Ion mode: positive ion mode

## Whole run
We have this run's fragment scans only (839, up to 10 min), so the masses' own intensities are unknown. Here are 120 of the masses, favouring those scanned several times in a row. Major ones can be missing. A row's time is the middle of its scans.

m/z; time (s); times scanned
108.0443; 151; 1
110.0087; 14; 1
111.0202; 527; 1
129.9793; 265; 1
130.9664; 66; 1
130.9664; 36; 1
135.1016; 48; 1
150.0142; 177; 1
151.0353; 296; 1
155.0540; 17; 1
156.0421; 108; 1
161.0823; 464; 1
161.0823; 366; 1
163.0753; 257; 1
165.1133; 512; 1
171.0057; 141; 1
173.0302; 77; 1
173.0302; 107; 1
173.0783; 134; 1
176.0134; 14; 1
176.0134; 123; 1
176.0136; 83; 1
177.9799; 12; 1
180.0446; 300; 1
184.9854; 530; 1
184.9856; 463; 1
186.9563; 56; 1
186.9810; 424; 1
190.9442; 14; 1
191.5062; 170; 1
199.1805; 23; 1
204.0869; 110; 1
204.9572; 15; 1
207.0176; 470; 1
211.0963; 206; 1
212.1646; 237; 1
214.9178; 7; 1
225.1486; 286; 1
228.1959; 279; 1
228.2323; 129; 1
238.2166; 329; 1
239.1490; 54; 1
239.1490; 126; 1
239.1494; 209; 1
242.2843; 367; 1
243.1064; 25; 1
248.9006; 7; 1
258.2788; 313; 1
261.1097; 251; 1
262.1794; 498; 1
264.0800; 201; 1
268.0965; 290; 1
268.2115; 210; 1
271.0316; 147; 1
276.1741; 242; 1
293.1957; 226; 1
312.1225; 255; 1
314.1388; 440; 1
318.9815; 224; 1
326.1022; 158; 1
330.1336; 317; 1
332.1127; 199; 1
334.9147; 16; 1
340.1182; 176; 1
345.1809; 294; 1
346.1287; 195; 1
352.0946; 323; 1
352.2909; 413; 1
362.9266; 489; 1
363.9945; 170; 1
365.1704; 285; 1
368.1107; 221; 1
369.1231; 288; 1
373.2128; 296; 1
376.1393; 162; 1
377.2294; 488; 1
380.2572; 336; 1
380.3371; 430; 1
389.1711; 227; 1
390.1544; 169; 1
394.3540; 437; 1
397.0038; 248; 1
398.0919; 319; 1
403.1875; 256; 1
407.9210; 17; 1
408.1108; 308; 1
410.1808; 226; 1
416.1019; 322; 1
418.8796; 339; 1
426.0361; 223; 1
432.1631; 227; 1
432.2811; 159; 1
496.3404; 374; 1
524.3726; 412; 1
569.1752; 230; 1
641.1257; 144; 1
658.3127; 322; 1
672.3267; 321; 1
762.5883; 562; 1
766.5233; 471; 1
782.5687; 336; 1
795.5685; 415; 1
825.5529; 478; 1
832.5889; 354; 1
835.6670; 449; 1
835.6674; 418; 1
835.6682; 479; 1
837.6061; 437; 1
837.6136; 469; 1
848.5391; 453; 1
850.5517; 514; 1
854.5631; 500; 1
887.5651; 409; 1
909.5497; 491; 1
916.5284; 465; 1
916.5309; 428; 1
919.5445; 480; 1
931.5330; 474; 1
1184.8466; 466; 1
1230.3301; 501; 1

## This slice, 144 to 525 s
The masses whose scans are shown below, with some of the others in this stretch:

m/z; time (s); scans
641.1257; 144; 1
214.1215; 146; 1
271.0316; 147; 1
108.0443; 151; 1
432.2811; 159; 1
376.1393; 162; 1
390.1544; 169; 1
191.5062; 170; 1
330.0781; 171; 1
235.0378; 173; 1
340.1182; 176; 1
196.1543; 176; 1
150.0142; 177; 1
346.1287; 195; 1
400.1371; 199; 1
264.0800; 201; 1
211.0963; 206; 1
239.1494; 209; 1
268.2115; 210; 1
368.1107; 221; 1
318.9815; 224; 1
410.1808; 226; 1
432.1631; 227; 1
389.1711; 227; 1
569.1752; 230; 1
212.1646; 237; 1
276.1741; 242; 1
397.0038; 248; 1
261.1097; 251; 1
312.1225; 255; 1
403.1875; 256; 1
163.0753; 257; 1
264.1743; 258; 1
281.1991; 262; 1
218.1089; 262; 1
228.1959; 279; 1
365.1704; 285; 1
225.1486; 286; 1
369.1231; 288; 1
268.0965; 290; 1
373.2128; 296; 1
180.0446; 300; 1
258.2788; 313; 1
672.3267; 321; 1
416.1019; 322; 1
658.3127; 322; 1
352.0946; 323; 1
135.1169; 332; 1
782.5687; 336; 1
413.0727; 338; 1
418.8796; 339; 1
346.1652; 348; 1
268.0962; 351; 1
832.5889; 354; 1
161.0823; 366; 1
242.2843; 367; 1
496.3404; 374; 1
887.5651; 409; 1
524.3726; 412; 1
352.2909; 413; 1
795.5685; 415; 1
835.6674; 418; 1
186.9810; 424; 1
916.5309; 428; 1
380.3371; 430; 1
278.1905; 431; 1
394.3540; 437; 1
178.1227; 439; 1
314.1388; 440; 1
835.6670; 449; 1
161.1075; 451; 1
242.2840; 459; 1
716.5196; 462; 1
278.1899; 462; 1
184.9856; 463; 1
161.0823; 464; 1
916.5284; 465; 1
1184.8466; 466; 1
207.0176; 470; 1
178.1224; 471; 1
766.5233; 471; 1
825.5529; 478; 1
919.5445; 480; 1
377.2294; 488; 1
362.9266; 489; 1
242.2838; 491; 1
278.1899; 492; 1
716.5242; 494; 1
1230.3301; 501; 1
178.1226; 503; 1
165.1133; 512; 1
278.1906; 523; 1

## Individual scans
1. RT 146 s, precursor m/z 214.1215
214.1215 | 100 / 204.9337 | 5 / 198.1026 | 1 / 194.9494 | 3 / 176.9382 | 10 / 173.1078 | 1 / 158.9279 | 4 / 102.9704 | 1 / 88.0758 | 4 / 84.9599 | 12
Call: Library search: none. Formula: undetermined. Fragments with one fitting formula: 88.0758 C4H10NO+.

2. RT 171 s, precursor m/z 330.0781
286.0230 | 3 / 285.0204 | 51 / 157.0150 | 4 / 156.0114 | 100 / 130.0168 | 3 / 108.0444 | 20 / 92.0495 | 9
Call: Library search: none. Candidate ion formulas, none certain: C9H20N3O6S2+, score 0.13. Neutral losses: C2H7N to 285.0204. Fragments with one fitting formula: 92.0495 C6H6N+.

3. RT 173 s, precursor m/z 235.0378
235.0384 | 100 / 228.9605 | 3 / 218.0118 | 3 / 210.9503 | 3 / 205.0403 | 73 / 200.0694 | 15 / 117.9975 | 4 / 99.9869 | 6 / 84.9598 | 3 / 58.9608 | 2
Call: Ion formula probably C10H8ClN4O+. This spectrum alone may not be enough to confirm it.

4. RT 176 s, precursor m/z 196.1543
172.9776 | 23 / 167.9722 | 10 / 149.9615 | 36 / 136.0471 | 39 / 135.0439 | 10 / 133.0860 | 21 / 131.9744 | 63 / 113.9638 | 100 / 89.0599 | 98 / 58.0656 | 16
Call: Likely formula C8H18O4 ([M+NH4]+, ion C8H22NO4+). Much of the strong signal is not assigned to this ion.

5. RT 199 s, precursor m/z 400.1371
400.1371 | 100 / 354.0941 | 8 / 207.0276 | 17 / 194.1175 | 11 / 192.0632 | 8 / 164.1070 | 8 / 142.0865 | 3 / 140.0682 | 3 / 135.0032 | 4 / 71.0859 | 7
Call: Ion formula probably C19H23NNaO7+. This ion alone may not settle the call. Estimated probability 0.67.
Peaks:
- 71.0859: C5H11+
- 140.0682: C5H11NNaO2+
- 142.0865: C7H12NO2+
- 164.1070: C10H14NO+
- 192.0632: C8H11NNaO3+
- 194.1175: C11H16NO2+
- 207.0276: C8H8NaO5+
- 354.0941: C17H17NNaO6+
- 400.1371: C19H23NNaO7+ (precursor)

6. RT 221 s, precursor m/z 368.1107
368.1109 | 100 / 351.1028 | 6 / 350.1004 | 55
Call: Ion formula probably C18H19NNaO6+. A better scan would help confirm this. Estimated probability 0.79.
Peaks:
- 350.1004: C18H17NNaO5+
- 368.1109: C18H19NNaO6+ (precursor)

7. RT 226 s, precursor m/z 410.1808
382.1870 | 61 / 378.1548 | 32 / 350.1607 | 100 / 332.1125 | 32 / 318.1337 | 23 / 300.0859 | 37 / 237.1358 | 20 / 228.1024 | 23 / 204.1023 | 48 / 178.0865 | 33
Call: Likely formula C20H27NO8 ([M+H]+, ion C20H28NO8+). Estimated probability 0.84.
Peaks:
- 178.0865: C10H12NO2+
- 204.1023: C12H14NO2+
- 228.1024: C14H14NO2+
- 237.1358: C13H19NO3+•
- 300.0859: C13H16O8+•
- 318.1337: C17H20NO5+
- 332.1125: C17H18NO6+
- 350.1607: C18H24NO6+
- 378.1548: C19H24NO7+
- 382.1870: C19H28NO7+

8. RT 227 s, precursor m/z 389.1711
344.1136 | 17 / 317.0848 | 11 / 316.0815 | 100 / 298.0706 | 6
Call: Ion formula probably C20H25N2O6+. Estimated probability 0.55.
Peaks:
- 316.0815: C16H14NO6+
- 344.1136: C18H18NO6+

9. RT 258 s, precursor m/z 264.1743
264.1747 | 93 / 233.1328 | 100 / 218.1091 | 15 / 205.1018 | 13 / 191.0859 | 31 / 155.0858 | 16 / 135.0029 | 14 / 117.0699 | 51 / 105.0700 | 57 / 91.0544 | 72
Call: C19H21N, seen as [M+H]+. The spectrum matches Nortriptyline, CNCCC=C1c2ccccc2CCc2ccccc21 (MSI level 2).
Peaks:
- 91.0544: C7H7+ benzyl/tropylium
- 105.0700: C8H9+
- 117.0699: C9H9+
- 155.0858: C12H11+
- 191.0859: C15H11+
- 205.1018: C16H13+ from *C=C1c2ccccc2CCc2ccccc21
- 218.1091: C17H14+•
- 233.1328: C18H17+
- 264.1747: C19H22N+ (precursor)

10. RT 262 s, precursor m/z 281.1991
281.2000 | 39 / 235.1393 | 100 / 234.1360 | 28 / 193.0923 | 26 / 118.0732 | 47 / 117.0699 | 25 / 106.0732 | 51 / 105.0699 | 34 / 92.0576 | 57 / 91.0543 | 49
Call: Elutes with scan 9, and together they fit one molecule, C19H21N, as [M+H]+ there and [M+NH4]+ here. Without that clue: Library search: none. Formula: undetermined. Fragments with one fitting formula: 117.0699 C9H9+, 105.0699 C8H9+, 91.0543 C7H7+. Possible markers: 91.0543 (benzyl or tropylium).

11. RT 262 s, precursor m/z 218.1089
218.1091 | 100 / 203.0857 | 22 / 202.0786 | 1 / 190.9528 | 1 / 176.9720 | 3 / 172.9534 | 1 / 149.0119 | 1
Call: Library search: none. Candidate ion formulas, none certain: C12H13FN3+, score 0.39.

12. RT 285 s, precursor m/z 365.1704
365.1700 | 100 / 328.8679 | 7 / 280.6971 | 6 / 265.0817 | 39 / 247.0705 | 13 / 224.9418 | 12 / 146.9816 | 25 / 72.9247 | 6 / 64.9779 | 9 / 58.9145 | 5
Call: Likely formula C14H31O7P ([M+Na]+, ion C14H31NaO7P+). Estimated probability 0.80.
Peaks:
- 146.9816: C2H5NaO4P+
- 247.0705: C8H17NaO5P+
- 265.0817: C8H19NaO6P+
- 365.1700: C14H31NaO7P+ (precursor)
Structure candidates for C14H31O7P [M+Na]+, most likely first:
- bis(2-butoxyethyl) 2-hydroxyethyl phosphate, CCCCOCCOP(=O)(OCCO)OCCOCCCC 45%
- other 55%

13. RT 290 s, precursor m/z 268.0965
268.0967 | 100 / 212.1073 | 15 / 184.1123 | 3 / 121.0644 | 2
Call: Composition C16H14NO3+; not identified further. Estimated probability 1.00.
Peaks:
- 121.0644: C8H9O+
- 184.1123: C13H14N+
- 212.1073: C14H14NO+
- 268.0967: C16H14NO3+ (precursor)

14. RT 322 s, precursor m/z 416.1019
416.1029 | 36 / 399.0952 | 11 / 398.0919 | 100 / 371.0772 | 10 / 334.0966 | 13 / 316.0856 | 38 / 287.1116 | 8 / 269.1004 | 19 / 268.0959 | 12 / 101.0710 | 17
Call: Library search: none. Candidate ion formulas, none certain: C18H18N5O5S+, score 0.14. Neutral losses: H2O to 398.0919. Fragments with one fitting formula: 101.0710 C4H9N2O+.

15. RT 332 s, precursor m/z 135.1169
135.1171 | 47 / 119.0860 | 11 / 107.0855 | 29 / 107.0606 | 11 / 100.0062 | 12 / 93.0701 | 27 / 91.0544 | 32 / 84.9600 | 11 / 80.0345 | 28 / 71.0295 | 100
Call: Composition C10H15+; not identified further.

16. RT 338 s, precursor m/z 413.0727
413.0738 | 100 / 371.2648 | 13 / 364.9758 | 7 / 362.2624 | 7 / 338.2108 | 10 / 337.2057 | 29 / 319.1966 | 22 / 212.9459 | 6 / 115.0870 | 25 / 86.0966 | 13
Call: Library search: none. Formula: undetermined. Fragments with one fitting formula: 115.0870 C5H11N2O+, 86.0966 C5H12N+. Possible markers: 86.0966 (leucine or isoleucine immonium).

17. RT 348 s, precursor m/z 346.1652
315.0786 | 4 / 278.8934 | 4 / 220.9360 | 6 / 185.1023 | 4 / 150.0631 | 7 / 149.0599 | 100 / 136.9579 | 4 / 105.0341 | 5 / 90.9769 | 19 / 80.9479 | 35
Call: Likely formula C19H20O5 ([M+NH4]+, ion C19H24NO5+). A better scan would help confirm this. Estimated probability 0.87.
Peaks:
- 105.0341: C7H5O+
- 149.0599: C9H9O2+
Structure candidates for C19H20O5 [M+NH4]+, most likely first:
- 3-(2-benzoyloxyethoxy)propyl benzoate, O=C(OCCCOCCOC(=O)c1ccccc1)c1ccccc1 13%
- 2-(2-benzoyloxypropoxy)ethyl benzoate, CC(COCCOC(=O)c1ccccc1)OC(=O)c1ccccc1 6%
- other 81%

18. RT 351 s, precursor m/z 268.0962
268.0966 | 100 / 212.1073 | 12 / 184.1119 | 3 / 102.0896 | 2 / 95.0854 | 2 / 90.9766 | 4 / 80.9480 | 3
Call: [M+H-H2O]+ of C16H15NO4; best candidate, uncertain: Coumarin 343, O=C(O)c1cc2cc3c4c(c2oc1=O)CCCN4CCC3. Estimated probability 0.53.
Peaks:
- 184.1119: C13H14N+
- 212.1073: C14H14NO+
- 268.0966: C16H14NO3+ (precursor)
Structure candidates for C16H15NO4 [M+H-H2O]+, most likely first:
- Coumarin 343, O=C(O)c1cc2cc3c4c(c2oc1=O)CCCN4CCC3 53%
- other 47%

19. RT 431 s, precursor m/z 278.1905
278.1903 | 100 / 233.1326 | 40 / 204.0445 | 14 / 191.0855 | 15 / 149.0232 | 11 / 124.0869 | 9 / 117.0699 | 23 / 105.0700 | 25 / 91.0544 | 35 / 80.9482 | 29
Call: Composition C20H24N+; not identified further. Estimated probability 1.00.
Peaks:
- 91.0544: C7H7+
- 105.0700: C8H9+
- 117.0699: C9H9+
- 191.0855: C15H11+
- 233.1326: C18H17+
- 278.1903: C20H24N+ (precursor)

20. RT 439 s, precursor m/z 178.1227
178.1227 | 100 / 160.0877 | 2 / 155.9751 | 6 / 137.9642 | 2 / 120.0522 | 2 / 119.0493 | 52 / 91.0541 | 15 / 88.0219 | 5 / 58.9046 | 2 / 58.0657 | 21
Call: Composition C11H16NO+; not identified further. Estimated probability 1.00.
Peaks:
- 58.0657: C3H8N+
- 91.0541: C7H7+
- 119.0493: C8H7O+
- 178.1227: C11H16NO+ (precursor)
Structure candidates for C11H16NO [M]+, most likely first:
- (3-formylphenyl)methyl-trimethylazanium, C[N+](C)(C)Cc1cccc(C=O)c1 34%
- (2-formylphenyl)methyl-trimethylazanium, C[N+](C)(C)Cc1ccccc1C=O 27%
- trimethyl(phenacyl)azanium, C[N+](C)(C)CC(=O)c1ccccc1 16%
- (4-formylphenyl)methyl-trimethylazanium, C[N+](C)(C)Cc1ccc(C=O)cc1 4%
- other 19%

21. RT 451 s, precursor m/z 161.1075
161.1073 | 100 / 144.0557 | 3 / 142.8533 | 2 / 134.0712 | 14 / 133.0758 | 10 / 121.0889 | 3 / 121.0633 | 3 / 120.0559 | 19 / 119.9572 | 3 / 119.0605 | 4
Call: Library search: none. Formula: undetermined. Neutral losses: C2H4 to 133.0758, C3H6 to 119.0605. Fragments with one fitting formula: 133.0758 C8H9N2+, 119.0605 C7H7N2+.

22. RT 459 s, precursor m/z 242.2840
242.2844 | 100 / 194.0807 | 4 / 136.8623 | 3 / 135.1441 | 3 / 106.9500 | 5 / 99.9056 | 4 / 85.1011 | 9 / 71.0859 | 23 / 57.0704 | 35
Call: Composition C16H36N+; not identified further. Estimated probability 1.00.
Peaks:
- 57.0704: C4H9+
- 71.0859: C5H11+
- 85.1011: C6H13+
- 242.2844: C16H36N+ (precursor)

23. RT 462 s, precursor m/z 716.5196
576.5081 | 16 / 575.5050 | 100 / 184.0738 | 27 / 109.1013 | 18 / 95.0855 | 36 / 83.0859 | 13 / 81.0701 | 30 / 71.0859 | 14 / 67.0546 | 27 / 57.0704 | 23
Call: Composition C39H75NO8P+; not identified further. Estimated probability 1.00.
Peaks:
- 57.0704: C4H9+
- 67.0546: C5H7+
- 71.0859: C5H11+
- 81.0701: C6H9+
- 83.0859: C6H11+
- 95.0855: C7H11+
- 109.1013: C8H13+
- 184.0738: C5H15NO4P+
- 575.5050: C37H67O4+

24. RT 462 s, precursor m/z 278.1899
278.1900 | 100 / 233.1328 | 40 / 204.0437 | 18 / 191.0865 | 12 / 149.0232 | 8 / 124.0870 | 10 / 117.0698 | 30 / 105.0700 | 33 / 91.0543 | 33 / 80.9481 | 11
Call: Composition C20H24N+; not identified further. Estimated probability 1.00. Class: Dibenzocycloheptenes.
Peaks:
- 91.0543: C7H7+
- 105.0700: C8H9+
- 117.0698: C9H9+
- 191.0865: C15H11+
- 233.1328: C18H17+
- 278.1900: C20H24N+ (precursor)

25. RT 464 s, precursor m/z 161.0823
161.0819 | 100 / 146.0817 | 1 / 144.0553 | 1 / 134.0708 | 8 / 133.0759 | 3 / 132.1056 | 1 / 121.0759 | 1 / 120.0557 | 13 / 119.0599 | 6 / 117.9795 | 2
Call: Composition C8H9N4+; not identified further. Estimated probability 1.00.
Peaks:
- 119.0599: C7H7N2+
- 120.0557: C6H6N3+
- 121.0759: C7H9N2+
- 134.0708: C7H8N3+
- 144.0553: C8H6N3+
- 161.0819: C8H9N4+ (precursor)

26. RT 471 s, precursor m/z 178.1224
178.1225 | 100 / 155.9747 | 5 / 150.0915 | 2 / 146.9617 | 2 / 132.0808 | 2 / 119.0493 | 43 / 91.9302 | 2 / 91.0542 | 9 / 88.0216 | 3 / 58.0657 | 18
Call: Composition C11H16NO+; not identified further. Estimated probability 1.00.
Peaks:
- 58.0657: C3H8N+
- 91.0542: C7H7+
- 119.0493: C8H7O+
- 132.0808: C9H10N+
- 178.1225: C11H16NO+ (precursor)
Structure candidates for C11H16NO [M]+, most likely first:
- (3-formylphenyl)methyl-trimethylazanium, C[N+](C)(C)Cc1cccc(C=O)c1 34%
- (2-formylphenyl)methyl-trimethylazanium, C[N+](C)(C)Cc1ccccc1C=O 27%
- trimethyl(phenacyl)azanium, C[N+](C)(C)CC(=O)c1ccccc1 16%
- (4-formylphenyl)methyl-trimethylazanium, C[N+](C)(C)Cc1ccc(C=O)cc1 4%
- other 19%

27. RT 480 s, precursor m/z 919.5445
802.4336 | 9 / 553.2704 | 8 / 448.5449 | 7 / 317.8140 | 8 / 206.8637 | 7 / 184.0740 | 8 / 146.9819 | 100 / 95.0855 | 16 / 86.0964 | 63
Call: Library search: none. Formula: undetermined. Fragments with one fitting formula: 95.0855 C7H11+, 86.0964 C5H12N+.

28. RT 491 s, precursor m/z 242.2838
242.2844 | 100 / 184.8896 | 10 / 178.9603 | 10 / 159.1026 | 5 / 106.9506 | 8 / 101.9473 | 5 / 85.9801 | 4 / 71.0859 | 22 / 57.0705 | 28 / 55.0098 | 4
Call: Composition C16H36N+; not identified further. Estimated probability 1.00.
Peaks:
- 57.0705: C4H9+
- 71.0859: C5H11+
- 242.2844: C16H36N+ (precursor)

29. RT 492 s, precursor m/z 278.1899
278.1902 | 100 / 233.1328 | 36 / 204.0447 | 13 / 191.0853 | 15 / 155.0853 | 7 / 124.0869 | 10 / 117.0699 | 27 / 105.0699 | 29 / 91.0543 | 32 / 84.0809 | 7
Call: Composition C20H24N+; not identified further. Estimated probability 1.00.
Peaks:
- 84.0809: C5H10N+
- 91.0543: C7H7+
- 105.0699: C8H9+
- 117.0699: C9H9+
- 155.0853: C12H11+
- 191.0853: C15H11+
- 233.1328: C18H17+
- 278.1902: C20H24N+ (precursor)

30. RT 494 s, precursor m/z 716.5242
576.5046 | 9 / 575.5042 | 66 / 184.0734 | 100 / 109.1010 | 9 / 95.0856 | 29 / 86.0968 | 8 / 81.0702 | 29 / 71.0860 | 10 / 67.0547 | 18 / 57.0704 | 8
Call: Composition C39H75NO8P+; not identified further. Estimated probability 1.00. Class: Glycerophospholipids.
Peaks:
- 57.0704: C4H9+
- 67.0547: C5H7+
- 71.0860: C5H11+
- 81.0702: C6H9+
- 86.0968: C5H12N+
- 95.0856: C7H11+
- 109.1010: C8H13+
- 184.0734: C5H15NO4P+
- 575.5042: C37H67O4+

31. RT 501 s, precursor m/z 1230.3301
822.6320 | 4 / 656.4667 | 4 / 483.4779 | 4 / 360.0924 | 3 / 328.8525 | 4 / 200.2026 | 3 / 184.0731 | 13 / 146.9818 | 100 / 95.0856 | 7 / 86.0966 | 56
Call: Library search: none. Formula: undetermined. Fragments with one fitting formula: 95.0856 C7H11+, 86.0966 C5H12N+.

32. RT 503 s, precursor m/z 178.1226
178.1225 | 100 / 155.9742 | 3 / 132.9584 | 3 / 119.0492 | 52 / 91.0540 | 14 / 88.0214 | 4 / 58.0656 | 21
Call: Composition C11H16NO+; not identified further. Estimated probability 1.00.
Peaks:
- 58.0656: C3H8N+
- 91.0540: C7H7+
- 119.0492: C8H7O+
- 178.1225: C11H16NO+ (precursor)
Structure candidates for C11H16NO [M]+, most likely first:
- (3-formylphenyl)methyl-trimethylazanium, C[N+](C)(C)Cc1cccc(C=O)c1 34%
- (2-formylphenyl)methyl-trimethylazanium, C[N+](C)(C)Cc1ccccc1C=O 27%
- trimethyl(phenacyl)azanium, C[N+](C)(C)CC(=O)c1ccccc1 16%
- (4-formylphenyl)methyl-trimethylazanium, C[N+](C)(C)Cc1ccc(C=O)cc1 4%
- other 19%

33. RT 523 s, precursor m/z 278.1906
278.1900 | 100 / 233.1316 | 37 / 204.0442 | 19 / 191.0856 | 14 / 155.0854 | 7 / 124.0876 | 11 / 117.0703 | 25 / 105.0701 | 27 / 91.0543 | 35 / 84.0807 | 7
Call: Composition C20H24N+; not identified further. Estimated probability 1.00.
Peaks:
- 84.0807: C5H10N+
- 91.0543: C7H7+
- 105.0701: C8H9+
- 117.0703: C9H9+
- 155.0854: C12H11+
- 191.0856: C15H11+
- 233.1316: C18H17+
- 278.1900: C20H24N+ (precursor)

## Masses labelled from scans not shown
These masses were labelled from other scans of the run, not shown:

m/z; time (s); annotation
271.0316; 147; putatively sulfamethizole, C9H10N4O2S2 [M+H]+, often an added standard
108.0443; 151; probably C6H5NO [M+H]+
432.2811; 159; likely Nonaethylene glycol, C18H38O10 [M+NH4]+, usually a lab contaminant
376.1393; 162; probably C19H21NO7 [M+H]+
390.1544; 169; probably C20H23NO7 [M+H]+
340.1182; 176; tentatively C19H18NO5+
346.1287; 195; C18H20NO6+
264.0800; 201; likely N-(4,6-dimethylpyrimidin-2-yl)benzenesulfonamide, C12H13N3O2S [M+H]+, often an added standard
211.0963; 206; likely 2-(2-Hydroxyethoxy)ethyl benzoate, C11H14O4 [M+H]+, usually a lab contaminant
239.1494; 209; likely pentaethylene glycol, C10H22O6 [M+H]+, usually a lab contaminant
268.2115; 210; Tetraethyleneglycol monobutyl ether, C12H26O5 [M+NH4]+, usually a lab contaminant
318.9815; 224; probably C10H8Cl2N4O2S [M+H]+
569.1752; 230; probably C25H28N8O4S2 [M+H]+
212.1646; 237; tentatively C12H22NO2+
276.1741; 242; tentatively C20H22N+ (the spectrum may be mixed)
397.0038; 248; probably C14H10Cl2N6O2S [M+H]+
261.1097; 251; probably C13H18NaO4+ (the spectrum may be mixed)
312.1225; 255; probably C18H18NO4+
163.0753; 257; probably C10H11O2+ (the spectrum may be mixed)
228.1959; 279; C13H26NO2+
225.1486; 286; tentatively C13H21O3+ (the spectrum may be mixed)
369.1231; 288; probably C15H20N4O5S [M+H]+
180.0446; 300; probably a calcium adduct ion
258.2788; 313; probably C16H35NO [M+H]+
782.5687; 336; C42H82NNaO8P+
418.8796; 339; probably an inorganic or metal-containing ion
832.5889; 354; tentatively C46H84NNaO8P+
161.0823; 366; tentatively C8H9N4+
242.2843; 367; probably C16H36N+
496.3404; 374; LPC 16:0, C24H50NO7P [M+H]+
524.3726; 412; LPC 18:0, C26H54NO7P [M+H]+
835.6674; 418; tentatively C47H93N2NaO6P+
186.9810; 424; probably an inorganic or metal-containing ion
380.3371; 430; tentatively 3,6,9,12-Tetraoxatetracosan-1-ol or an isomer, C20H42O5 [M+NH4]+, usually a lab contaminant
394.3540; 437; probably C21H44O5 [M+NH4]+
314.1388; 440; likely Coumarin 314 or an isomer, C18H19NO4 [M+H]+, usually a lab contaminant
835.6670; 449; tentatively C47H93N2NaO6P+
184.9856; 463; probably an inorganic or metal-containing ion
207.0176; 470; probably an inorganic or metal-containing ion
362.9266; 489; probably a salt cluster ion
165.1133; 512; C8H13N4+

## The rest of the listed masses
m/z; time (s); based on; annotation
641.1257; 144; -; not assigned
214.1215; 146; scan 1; not assigned
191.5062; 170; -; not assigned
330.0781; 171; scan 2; not assigned
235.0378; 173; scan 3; tentatively C10H8ClN4O+
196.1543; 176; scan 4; probably C8H18O4 [M+NH4]+ (the spectrum may be mixed)
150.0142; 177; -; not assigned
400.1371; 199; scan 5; tentatively C19H23NNaO7+
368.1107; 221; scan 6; tentatively C18H19NNaO6+
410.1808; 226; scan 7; probably C20H27NO8 [M+H]+
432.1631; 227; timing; probably [M+Na]+ of the molecule that gives 410.1808 (C20H27NO8)
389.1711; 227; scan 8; tentatively C20H25N2O6+
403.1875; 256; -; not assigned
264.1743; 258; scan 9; putatively Nortriptyline, C19H21N [M+H]+
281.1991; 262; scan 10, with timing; probably [M+NH4]+ of the molecule that gives 264.1743 (putatively Nortriptyline)
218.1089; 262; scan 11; not assigned
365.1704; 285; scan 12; probably C14H31O7P [M+Na]+
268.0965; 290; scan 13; C16H14NO3+
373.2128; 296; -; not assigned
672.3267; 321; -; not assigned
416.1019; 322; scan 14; not assigned
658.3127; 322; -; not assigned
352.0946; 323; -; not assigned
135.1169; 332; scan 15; probably C10H15+
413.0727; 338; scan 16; not assigned
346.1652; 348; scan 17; probably C19H20O5 [M+NH4]+
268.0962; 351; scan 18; tentatively Coumarin 343, C16H15NO4 [M+H-H2O]+, usually a lab contaminant
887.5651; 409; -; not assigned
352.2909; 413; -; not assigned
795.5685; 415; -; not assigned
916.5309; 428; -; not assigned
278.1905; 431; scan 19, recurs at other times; C20H24N+ (perhaps background, or a peak's tail)
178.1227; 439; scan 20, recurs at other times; C11H16NO+ (perhaps background, or a peak's tail)
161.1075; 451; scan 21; not assigned
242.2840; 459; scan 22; C16H36N+
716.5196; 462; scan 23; C39H75NO8P+
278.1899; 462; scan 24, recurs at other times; C20H24N+ (perhaps background, or a peak's tail)
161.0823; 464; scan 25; C8H9N4+
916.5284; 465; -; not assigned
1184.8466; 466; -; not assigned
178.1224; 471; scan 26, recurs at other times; C11H16NO+ (perhaps background, or a peak's tail)
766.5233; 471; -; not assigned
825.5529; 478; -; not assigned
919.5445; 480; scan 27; not assigned
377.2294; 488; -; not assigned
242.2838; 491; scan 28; C16H36N+
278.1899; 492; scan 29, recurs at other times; C20H24N+ (perhaps background, or a peak's tail)
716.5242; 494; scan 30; C39H75NO8P+
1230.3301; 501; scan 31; not assigned
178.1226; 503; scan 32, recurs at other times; C11H16NO+ (perhaps background, or a peak's tail)
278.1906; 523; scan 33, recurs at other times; C20H24N+ (perhaps background, or a peak's tail)

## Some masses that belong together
- At 226 s, 2 masses probably come from one molecule, C20H27NO8: 410.1808 [M+H]+ and 432.1631 [M+Na]+.
- At 258 s, 2 masses probably come from one molecule, putatively Nortriptyline (C19H21N): 264.1743 [M+H]+ and 281.1991 [M+NH4]+.